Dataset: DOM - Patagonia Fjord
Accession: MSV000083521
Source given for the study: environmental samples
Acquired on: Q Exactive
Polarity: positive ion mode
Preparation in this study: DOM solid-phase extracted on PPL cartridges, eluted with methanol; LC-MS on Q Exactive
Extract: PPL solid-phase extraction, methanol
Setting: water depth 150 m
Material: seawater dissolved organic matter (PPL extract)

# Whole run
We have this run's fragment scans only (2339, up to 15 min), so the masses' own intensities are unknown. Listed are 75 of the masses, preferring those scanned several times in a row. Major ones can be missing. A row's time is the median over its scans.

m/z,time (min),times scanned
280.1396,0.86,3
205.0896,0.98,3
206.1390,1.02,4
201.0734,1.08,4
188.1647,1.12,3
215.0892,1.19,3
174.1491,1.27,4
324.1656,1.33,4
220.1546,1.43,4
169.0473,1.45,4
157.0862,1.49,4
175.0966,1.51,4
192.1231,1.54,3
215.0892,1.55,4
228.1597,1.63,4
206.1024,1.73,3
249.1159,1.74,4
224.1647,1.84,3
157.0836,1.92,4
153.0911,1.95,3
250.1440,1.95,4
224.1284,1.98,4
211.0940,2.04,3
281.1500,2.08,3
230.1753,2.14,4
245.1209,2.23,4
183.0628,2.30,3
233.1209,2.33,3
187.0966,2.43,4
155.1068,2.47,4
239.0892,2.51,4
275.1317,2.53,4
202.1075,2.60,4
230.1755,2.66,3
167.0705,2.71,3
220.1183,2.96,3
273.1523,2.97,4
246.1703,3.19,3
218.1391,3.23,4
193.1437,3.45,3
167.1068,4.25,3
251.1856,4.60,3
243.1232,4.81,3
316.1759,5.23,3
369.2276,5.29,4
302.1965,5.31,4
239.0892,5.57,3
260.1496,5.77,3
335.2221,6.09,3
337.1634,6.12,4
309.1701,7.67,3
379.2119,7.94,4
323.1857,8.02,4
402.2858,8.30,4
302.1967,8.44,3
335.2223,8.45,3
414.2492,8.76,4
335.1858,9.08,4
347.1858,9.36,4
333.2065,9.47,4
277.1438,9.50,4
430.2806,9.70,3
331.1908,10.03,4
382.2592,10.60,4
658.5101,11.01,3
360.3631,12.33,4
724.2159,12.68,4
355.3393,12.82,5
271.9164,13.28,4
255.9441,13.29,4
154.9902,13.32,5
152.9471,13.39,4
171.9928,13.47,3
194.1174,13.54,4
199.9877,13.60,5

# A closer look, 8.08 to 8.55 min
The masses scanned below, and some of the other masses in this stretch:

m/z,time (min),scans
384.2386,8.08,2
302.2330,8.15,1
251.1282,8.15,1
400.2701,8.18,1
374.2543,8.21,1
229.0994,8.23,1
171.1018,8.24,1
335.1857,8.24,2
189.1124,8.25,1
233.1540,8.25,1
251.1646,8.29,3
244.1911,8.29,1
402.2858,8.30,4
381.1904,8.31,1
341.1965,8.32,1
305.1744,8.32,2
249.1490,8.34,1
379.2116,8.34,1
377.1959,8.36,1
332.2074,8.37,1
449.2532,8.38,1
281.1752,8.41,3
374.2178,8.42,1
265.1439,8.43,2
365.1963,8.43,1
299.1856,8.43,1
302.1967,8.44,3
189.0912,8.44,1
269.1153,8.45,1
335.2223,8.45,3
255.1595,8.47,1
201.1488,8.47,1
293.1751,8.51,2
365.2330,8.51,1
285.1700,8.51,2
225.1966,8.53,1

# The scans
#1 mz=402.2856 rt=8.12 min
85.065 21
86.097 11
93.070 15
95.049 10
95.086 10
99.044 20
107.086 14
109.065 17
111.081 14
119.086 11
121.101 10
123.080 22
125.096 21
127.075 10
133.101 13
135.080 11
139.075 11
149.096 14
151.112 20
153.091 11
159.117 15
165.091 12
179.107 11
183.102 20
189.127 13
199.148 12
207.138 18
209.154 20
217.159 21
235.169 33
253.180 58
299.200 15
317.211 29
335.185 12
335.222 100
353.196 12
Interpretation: Likely formula C21H36O6 ([M+NH4]+, ion C21H40NO6+). Confidence 0.89.
Annotated peaks: 85.065 C5H9O+; 93.070 C7H9+; 95.049 C6H7O+; 95.086 C7H11+; 99.044 C5H7O2+; 107.086 C8H11+; 109.065 C7H9O+; 111.081 C7H11O+; 119.086 C9H11+; 125.096 C8H13O+; 127.075 C7H11O2+; 139.075 C8H11O2+; 151.112 C10H15O+; 153.091 C9H13O2+; 159.117 C12H15+; 179.107 C11H15O2+; 183.102 C10H15O3+; 189.127 C13H17O+; 199.148 C15H19+; 207.138 C13H19O2+; 209.154 C13H21O2+; 217.159 C15H21O+; 253.180 C15H25O3+; 299.200 C20H27O2+; 317.211 C20H29O3+; 335.222 C20H31O4+

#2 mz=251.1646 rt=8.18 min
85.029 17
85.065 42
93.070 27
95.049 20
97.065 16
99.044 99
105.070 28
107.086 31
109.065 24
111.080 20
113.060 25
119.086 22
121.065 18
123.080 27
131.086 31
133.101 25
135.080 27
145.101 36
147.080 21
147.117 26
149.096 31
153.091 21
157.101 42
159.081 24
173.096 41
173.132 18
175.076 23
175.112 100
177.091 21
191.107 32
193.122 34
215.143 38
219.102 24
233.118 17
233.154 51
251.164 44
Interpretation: Ion formula C15H23O3+; adduct and structure open. Confidence 1.00.
Annotated peaks: 85.029 C4H5O2+; 85.065 C5H9O+; 93.070 C7H9+; 95.049 C6H7O+; 97.065 C6H9O+; 99.044 C5H7O2+; 105.070 C8H9+; 107.086 C8H11+; 109.065 C7H9O+; 111.080 C7H11O+; 113.060 C6H9O2+; 119.086 C9H11+; 131.086 C10H11+; 147.080 C10H11O+; 147.117 C11H15+; 153.091 C9H13O2+ (C6H10O lost); 157.101 C12H13+; 173.096 C12H13O+; 173.132 C13H17+ (C2H6O3 lost); 175.112 C12H15O+ (C3H8O2 lost); 177.091 C11H13O2+ (C4H10O lost); 191.107 C12H15O2+ (C3H8O lost); 193.122 C12H17O2+ (C3H6O lost); 215.143 C15H19O+ (2 H2O lost); 233.154 C15H21O2+ (H2O lost); 251.164 precursor

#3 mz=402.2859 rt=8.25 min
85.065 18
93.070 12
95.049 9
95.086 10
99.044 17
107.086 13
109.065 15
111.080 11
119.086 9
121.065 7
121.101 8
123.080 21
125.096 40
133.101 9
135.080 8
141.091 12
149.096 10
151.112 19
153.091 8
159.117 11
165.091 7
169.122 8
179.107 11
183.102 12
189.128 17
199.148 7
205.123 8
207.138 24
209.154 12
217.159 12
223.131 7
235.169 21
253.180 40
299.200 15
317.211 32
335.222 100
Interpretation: Likely formula C21H36O6 ([M+NH4]+, ion C21H40NO6+). Confidence 0.90.
Annotated peaks: 85.065 C5H9O+; 93.070 C7H9+; 95.049 C6H7O+; 95.086 C7H11+; 99.044 C5H7O2+; 107.086 C8H11+; 109.065 C7H9O+; 111.080 C7H11O+; 119.086 C9H11+; 125.096 C8H13O+; 141.091 C8H13O2+; 151.112 C10H15O+; 153.091 C9H13O2+; 159.117 C12H15+; 169.122 C10H17O2+; 179.107 C11H15O2+; 183.102 C10H15O3+; 189.128 C13H17O+; 199.148 C15H19+; 205.123 C13H17O2+; 207.138 C13H19O2+; 209.154 C13H21O2+; 217.159 C15H21O+; 253.180 C15H25O3+; 299.200 C20H27O2+; 317.211 C20H29O3+; 335.222 C20H31O4+

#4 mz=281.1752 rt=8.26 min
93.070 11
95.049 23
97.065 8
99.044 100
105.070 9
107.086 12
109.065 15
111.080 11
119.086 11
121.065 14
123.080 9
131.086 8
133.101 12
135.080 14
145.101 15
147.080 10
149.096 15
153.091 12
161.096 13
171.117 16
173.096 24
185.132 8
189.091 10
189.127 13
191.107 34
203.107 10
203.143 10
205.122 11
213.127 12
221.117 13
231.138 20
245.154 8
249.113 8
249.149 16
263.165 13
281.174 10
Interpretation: Ion formula C16H25O4+; adduct and structure open. Confidence 1.00.
Annotated peaks: 93.070 C7H9+; 95.049 C6H7O+; 97.065 C6H9O+; 99.044 C5H7O2+; 105.070 C8H9+; 107.086 C8H11+; 109.065 C7H9O+; 111.080 C7H11O+; 119.086 C9H11+; 131.086 C10H11+; 147.080 C10H11O+; 153.091 C9H13O2+; 161.096 C11H13O+; 171.117 C13H15+; 185.132 C14H17+; 189.127 C13H17O+ (C3H8O3 lost); 191.107 C12H15O2+ (C4H10O2 lost); 203.107 C13H15O2+; 203.143 C14H19O+ (C2H6O3 lost); 205.122 C13H17O2+ (C3H8O2 lost); 213.127 C15H17O+; 221.117 C13H17O3+ (C3H8O lost); 231.138 C15H19O2+; 245.154 C16H21O2+ (2 H2O lost); 249.149 C15H21O3+ (CH4O lost); 263.165 C16H23O3+ (H2O lost); 281.174 precursor

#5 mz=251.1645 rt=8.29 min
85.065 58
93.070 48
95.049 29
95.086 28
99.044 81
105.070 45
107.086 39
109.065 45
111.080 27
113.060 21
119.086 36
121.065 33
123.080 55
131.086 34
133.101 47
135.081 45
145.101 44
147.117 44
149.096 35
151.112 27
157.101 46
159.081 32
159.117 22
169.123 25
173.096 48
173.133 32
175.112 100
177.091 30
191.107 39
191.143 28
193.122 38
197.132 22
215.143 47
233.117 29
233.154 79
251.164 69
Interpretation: Ion formula C15H23O3+; adduct and structure open. Confidence 1.00.
Annotated peaks: 85.065 C5H9O+; 93.070 C7H9+; 95.049 C6H7O+; 95.086 C7H11+; 99.044 C5H7O2+; 105.070 C8H9+; 107.086 C8H11+; 109.065 C7H9O+; 111.080 C7H11O+; 113.060 C6H9O2+; 119.086 C9H11+; 131.086 C10H11+; 147.117 C11H15+; 151.112 C10H15O+; 157.101 C12H13+; 159.117 C12H15+ (C3H8O3 lost); 169.123 C10H17O2+ (C5H6O lost); 173.096 C12H13O+; 173.133 C13H17+ (C2H6O3 lost); 175.112 C12H15O+ (C3H8O2 lost); 177.091 C11H13O2+ (C4H10O lost); 191.107 C12H15O2+ (C3H8O lost); 191.143 C13H19O+ (C2H4O2 lost); 193.122 C12H17O2+ (C3H6O lost); 197.132 C15H17+ (3 H2O lost); 215.143 C15H19O+ (2 H2O lost); 233.154 C15H21O2+ (H2O lost); 251.164 precursor

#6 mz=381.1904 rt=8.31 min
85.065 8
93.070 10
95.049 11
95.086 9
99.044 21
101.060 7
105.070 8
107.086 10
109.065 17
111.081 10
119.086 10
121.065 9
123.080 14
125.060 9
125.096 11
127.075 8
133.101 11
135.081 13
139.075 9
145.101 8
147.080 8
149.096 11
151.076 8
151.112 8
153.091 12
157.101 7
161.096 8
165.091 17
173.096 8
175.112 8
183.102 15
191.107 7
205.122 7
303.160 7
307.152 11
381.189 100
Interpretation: Best ion formula, uncertain: C20H29O7+. Confidence 0.51.
Annotated peaks: 85.065 C5H9O+; 93.070 C7H9+; 95.049 C6H7O+; 95.086 C7H11+; 99.044 C5H7O2+; 101.060 C5H9O2+; 105.070 C8H9+; 107.086 C8H11+; 109.065 C7H9O+; 111.081 C7H11O+; 119.086 C9H11+; 125.096 C8H13O+; 127.075 C7H11O2+; 139.075 C8H11O2+; 147.080 C10H11O+; 151.076 C9H11O2+; 151.112 C10H15O+; 153.091 C9H13O2+; 157.101 C12H13+; 161.096 C11H13O+; 173.096 C12H13O+; 175.112 C12H15O+; 183.102 C10H15O3+; 191.107 C12H15O2+; 205.122 C13H17O2+; 303.160 C18H23O4+ (C2H6O3 lost); 381.189 precursor

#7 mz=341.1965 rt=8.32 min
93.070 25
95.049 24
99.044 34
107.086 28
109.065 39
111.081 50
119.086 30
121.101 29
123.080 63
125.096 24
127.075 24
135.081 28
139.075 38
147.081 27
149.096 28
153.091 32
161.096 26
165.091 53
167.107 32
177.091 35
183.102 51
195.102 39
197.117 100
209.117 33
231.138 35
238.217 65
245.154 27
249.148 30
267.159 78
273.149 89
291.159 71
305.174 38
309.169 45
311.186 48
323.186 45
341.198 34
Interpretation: Best ion formula, uncertain: C18H29O6+. Confidence 0.87.
Annotated peaks: 93.070 C7H9+; 95.049 C6H7O+; 99.044 C5H7O2+; 107.086 C8H11+; 109.065 C7H9O+; 111.081 C7H11O+; 119.086 C9H11+; 125.096 C8H13O+; 127.075 C7H11O2+; 139.075 C8H11O2+; 147.081 C10H11O+; 153.091 C9H13O2+; 161.096 C11H13O+; 167.107 C10H15O2+; 177.091 C11H13O2+; 183.102 C10H15O3+; 195.102 C11H15O3+; 197.117 C11H17O3+; 209.117 C12H17O3+; 231.138 C15H19O2+; 245.154 C16H21O2+; 249.148 C15H21O3+ (C3H8O3 lost); 267.159 C15H23O4+ (C3H6O2 lost); 273.149 C17H21O3+; 291.159 C17H23O4+; 305.174 C18H25O4+ (2 H2O lost); 309.169 C17H25O5+ (CH4O lost); 311.186 C17H27O5+ (CH2O lost); 341.198 precursor

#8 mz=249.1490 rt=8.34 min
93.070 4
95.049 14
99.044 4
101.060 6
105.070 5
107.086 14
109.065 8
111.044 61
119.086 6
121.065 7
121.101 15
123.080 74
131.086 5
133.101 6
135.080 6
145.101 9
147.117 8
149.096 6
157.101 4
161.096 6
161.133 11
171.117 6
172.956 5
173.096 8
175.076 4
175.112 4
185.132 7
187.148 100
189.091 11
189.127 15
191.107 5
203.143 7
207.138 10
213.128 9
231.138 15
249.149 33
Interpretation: Ion formula C15H21O3+; adduct and structure open. Confidence 1.00.
Annotated peaks: 93.070 C7H9+; 95.049 C6H7O+; 99.044 C5H7O2+; 101.060 C5H9O2+; 105.070 C8H9+; 107.086 C8H11+; 109.065 C7H9O+; 111.044 C6H7O2+; 119.086 C9H11+; 131.086 C10H11+; 147.117 C11H15+; 157.101 C12H13+ (C3H8O3 lost); 161.096 C11H13O+ (C4H8O2 lost); 161.133 C12H17+ (C3H4O3 lost); 171.117 C13H15+ (C2H6O3 lost); 173.096 C12H13O+ (C3H8O2 lost); 175.076 C11H11O2+ (C4H10O lost); 175.112 C12H15O+ (C3H6O2 lost); 185.132 C14H17+ (CH2O2 + H2O lost); 187.148 C14H19+ (CH2O3 lost); 189.091 C12H13O2+ (C3H8O lost); 189.127 C13H17O+ (C2H4O2 lost); 191.107 C12H15O2+ (C3H6O lost); 203.143 C14H19O+ (CH2O2 lost); 207.138 C13H19O2+ (C2H2O lost); 213.128 C15H17O+ (2 H2O lost); 231.138 C15H19O2+ (H2O lost); 249.149 precursor

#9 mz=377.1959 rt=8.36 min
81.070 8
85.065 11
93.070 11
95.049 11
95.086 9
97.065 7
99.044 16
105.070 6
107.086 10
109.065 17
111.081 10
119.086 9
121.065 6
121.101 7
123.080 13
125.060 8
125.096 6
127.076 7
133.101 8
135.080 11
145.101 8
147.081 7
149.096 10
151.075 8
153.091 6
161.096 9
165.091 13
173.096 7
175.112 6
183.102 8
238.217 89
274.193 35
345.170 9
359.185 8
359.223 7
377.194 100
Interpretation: Ion formula C21H29O6+; adduct and structure open. Confidence 1.00.
Annotated peaks: 81.070 C6H9+; 85.065 C5H9O+; 93.070 C7H9+; 95.049 C6H7O+; 95.086 C7H11+; 97.065 C6H9O+; 99.044 C5H7O2+; 105.070 C8H9+; 107.086 C8H11+; 109.065 C7H9O+; 111.081 C7H11O+; 119.086 C9H11+; 125.096 C8H13O+; 127.076 C7H11O2+; 147.081 C10H11O+; 151.075 C9H11O2+; 153.091 C9H13O2+; 161.096 C11H13O+; 173.096 C12H13O+; 175.112 C12H15O+; 183.102 C10H15O3+; 274.193 C18H26O2+•; 345.170 C20H25O5+ (CH4O lost); 359.185 C21H27O5+ (H2O lost); 377.194 precursor

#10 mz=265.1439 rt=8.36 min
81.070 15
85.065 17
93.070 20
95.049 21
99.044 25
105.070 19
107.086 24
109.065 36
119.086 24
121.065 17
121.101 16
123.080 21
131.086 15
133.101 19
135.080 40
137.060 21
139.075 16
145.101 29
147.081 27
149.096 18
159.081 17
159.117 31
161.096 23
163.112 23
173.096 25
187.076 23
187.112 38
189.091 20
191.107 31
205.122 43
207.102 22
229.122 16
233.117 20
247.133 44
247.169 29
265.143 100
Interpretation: Ion formula C15H21O4+; adduct and structure open. Confidence 1.00.
Annotated peaks: 81.070 C6H9+; 85.065 C5H9O+; 93.070 C7H9+; 95.049 C6H7O+; 99.044 C5H7O2+; 105.070 C8H9+; 107.086 C8H11+; 109.065 C7H9O+; 119.086 C9H11+; 131.086 C10H11+; 137.060 C8H9O2+; 139.075 C8H11O2+; 147.081 C10H11O+; 159.081 C11H11O+; 159.117 C12H15+; 161.096 C11H13O+; 163.112 C11H15O+; 173.096 C12H13O+ (C3H8O3 lost); 187.076 C12H11O2+; 187.112 C13H15O+ (C2H6O3 lost); 189.091 C12H13O2+ (C3H8O2 lost); 191.107 C12H15O2+ (C3H6O2 lost); 205.122 C13H17O2+ (C2H4O2 lost); 207.102 C12H15O3+ (C3H6O lost); 229.122 C15H17O2+ (2 H2O lost); 233.117 C14H17O3+ (CH4O lost); 247.133 C15H19O3+ (H2O lost); 265.143 precursor

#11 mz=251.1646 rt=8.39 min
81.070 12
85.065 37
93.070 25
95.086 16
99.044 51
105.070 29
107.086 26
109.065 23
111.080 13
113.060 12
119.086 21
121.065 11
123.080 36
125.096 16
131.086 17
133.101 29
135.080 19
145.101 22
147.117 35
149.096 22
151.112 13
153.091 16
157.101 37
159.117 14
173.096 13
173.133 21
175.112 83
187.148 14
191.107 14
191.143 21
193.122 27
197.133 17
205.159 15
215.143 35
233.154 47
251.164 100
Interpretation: Ion formula C15H23O3+; adduct and structure open. Confidence 1.00.
Annotated peaks: 81.070 C6H9+; 85.065 C5H9O+; 93.070 C7H9+; 95.086 C7H11+; 99.044 C5H7O2+; 105.070 C8H9+; 107.086 C8H11+; 109.065 C7H9O+; 111.080 C7H11O+; 113.060 C6H9O2+; 119.086 C9H11+; 125.096 C8H13O+; 131.086 C10H11+; 147.117 C11H15+; 151.112 C10H15O+; 153.091 C9H13O2+ (C6H10O lost); 157.101 C12H13+; 159.117 C12H15+ (C3H8O3 lost); 173.096 C12H13O+; 173.133 C13H17+ (C2H6O3 lost); 175.112 C12H15O+ (C3H8O2 lost); 187.148 C14H19+ (CH2O2 + H2O lost); 191.107 C12H15O2+ (C3H8O lost); 191.143 C13H19O+ (C2H4O2 lost); 193.122 C12H17O2+ (C3H6O lost); 197.133 C15H17+ (3 H2O lost); 205.159 C14H21O+ (CH2O2 lost); 215.143 C15H19O+ (2 H2O lost); 233.154 C15H21O2+ (H2O lost); 251.164 precursor

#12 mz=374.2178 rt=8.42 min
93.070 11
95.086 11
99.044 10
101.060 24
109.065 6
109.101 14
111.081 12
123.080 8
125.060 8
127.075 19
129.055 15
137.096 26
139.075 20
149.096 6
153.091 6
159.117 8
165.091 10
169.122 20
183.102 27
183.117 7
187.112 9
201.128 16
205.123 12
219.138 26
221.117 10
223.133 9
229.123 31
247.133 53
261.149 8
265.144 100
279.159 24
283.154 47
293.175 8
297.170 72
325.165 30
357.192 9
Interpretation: Likely formula C18H28O7 ([M+NH4]+, ion C18H32NO7+). Confidence 0.98.
Annotated peaks: 93.070 C7H9+; 95.086 C7H11+; 99.044 C5H7O2+; 101.060 C5H9O2+; 109.065 C7H9O+; 109.101 C8H13+; 111.081 C7H11O+; 127.075 C7H11O2+; 129.055 C6H9O3+; 137.096 C9H13O+; 139.075 C8H11O2+; 153.091 C9H13O2+; 159.117 C12H15+; 169.122 C10H17O2+; 183.102 C10H15O3+; 183.117 C14H15+; 187.112 C13H15O+; 201.128 C14H17O+; 205.123 C13H17O2+; 223.133 C13H19O3+; 229.123 C15H17O2+; 247.133 C15H19O3+; 261.149 C16H21O3+; 265.144 C15H21O4+; 279.159 C16H23O4+; 283.154 C15H23O5+ (C3H9NO2 lost); 293.175 C17H25O4+; 297.170 C16H25O5+ (C2H7NO2 lost); 325.165 C17H25O6+; 357.192 C18H29O7+ (NH3 lost)

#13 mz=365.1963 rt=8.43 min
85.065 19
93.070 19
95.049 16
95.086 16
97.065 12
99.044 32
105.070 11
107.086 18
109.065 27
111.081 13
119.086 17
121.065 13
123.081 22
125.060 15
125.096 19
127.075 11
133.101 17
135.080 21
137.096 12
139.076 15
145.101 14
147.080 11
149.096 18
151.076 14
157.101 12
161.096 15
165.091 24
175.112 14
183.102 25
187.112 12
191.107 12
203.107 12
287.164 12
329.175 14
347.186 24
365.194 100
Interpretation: Ion formula C20H29O6+; adduct and structure open. Confidence 0.99.
Annotated peaks: 85.065 C5H9O+; 93.070 C7H9+; 95.049 C6H7O+; 95.086 C7H11+; 97.065 C6H9O+; 99.044 C5H7O2+; 105.070 C8H9+; 107.086 C8H11+; 109.065 C7H9O+; 111.081 C7H11O+; 119.086 C9H11+; 125.096 C8H13O+; 127.075 C7H11O2+; 137.096 C9H13O+; 139.076 C8H11O2+; 147.080 C10H11O+; 151.076 C9H11O2+; 157.101 C12H13+; 161.096 C11H13O+; 175.112 C12H15O+; 183.102 C10H15O3+; 187.112 C13H15O+; 191.107 C12H15O2+; 203.107 C13H15O2+; 287.164 C18H23O3+ (C2H6O3 lost); 329.175 C20H25O4+ (2 H2O lost); 347.186 C20H27O5+ (H2O lost); 365.194 precursor

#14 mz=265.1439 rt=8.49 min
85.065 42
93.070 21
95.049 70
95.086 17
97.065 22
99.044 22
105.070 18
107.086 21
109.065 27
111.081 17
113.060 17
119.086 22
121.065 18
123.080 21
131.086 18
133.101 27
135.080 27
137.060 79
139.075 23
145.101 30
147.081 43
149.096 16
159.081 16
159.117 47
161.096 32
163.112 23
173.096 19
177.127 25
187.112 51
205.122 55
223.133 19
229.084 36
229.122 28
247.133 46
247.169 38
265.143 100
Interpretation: Ion formula C15H21O4+; adduct and structure open. Confidence 1.00.
Annotated peaks: 85.065 C5H9O+; 93.070 C7H9+; 95.049 C6H7O+; 95.086 C7H11+; 97.065 C6H9O+; 99.044 C5H7O2+; 105.070 C8H9+; 107.086 C8H11+; 109.065 C7H9O+; 111.081 C7H11O+; 113.060 C6H9O2+; 119.086 C9H11+; 131.086 C10H11+; 137.060 C8H9O2+; 139.075 C8H11O2+; 147.081 C10H11O+; 159.081 C11H11O+; 159.117 C12H15+; 161.096 C11H13O+; 163.112 C11H15O+; 173.096 C12H13O+ (C3H8O3 lost); 177.127 C12H17O+ (C3H4O3 lost); 187.112 C13H15O+ (C2H6O3 lost); 205.122 C13H17O2+ (C2H4O2 lost); 223.133 C13H19O3+ (C2H2O lost); 229.122 C15H17O2+ (2 H2O lost); 247.133 C15H19O3+ (H2O lost); 265.143 precursor

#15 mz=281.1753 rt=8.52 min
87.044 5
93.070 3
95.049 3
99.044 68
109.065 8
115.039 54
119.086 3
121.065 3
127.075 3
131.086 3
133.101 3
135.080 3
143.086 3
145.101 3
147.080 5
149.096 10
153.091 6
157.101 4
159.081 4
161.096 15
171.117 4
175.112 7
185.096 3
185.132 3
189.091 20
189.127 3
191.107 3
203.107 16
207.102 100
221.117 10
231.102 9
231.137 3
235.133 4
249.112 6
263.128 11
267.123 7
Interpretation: Ion formula C16H25O4+; adduct and structure open. Confidence 1.00.
Annotated peaks: 87.044 C4H7O2+; 99.044 C5H7O2+; 109.065 C7H9O+; 115.039 C5H7O3+; 147.080 C10H11O+; 153.091 C9H13O2+; 161.096 C11H13O+; 175.112 C12H15O+; 203.107 C13H15O2+; 207.102 C12H15O3+ (C4H10O lost); 221.117 C13H17O3+ (C3H8O lost)

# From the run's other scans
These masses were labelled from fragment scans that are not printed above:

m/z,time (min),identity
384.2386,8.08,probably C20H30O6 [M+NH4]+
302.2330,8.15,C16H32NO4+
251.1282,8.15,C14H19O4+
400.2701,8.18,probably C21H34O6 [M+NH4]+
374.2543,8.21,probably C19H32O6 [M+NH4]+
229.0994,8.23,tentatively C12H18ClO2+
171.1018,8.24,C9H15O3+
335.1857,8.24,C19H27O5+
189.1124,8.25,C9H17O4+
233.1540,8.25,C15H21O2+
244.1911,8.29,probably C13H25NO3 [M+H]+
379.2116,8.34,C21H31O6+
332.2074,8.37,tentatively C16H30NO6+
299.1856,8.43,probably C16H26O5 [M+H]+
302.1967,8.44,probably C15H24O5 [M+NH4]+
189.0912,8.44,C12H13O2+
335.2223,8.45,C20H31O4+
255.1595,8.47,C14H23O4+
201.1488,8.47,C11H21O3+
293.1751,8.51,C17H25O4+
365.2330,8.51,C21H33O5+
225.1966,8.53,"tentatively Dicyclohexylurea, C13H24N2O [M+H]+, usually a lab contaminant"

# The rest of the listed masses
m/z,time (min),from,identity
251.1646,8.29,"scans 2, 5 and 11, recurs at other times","C15H23O3+ (perhaps background, or a peak's tail)"
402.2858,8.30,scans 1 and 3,probably C21H36O6 [M+NH4]+
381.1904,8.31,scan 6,tentatively C20H29O7+
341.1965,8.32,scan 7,tentatively C18H29O6+
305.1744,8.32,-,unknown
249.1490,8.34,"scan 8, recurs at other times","C15H21O3+ (perhaps background, or a peak's tail)"
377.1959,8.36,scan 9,C21H29O6+
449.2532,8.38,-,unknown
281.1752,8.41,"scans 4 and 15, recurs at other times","C16H25O4+ (perhaps background, or a peak's tail)"
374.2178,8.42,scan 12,probably C18H28O7 [M+NH4]+
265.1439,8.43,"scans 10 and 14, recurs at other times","C15H21O4+ (perhaps background, or a peak's tail)"
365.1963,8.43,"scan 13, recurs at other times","C20H29O6+ (perhaps background, or a peak's tail)"
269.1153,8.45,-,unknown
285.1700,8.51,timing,probably [M+H]+ of the molecule that gives 302.1967 (C15H24O5)

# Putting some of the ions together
- At 8.44 min, 2 masses probably come from one molecule, C15H24O5: 302.1967 [M+NH4]+ and 285.1700 [M+H]+.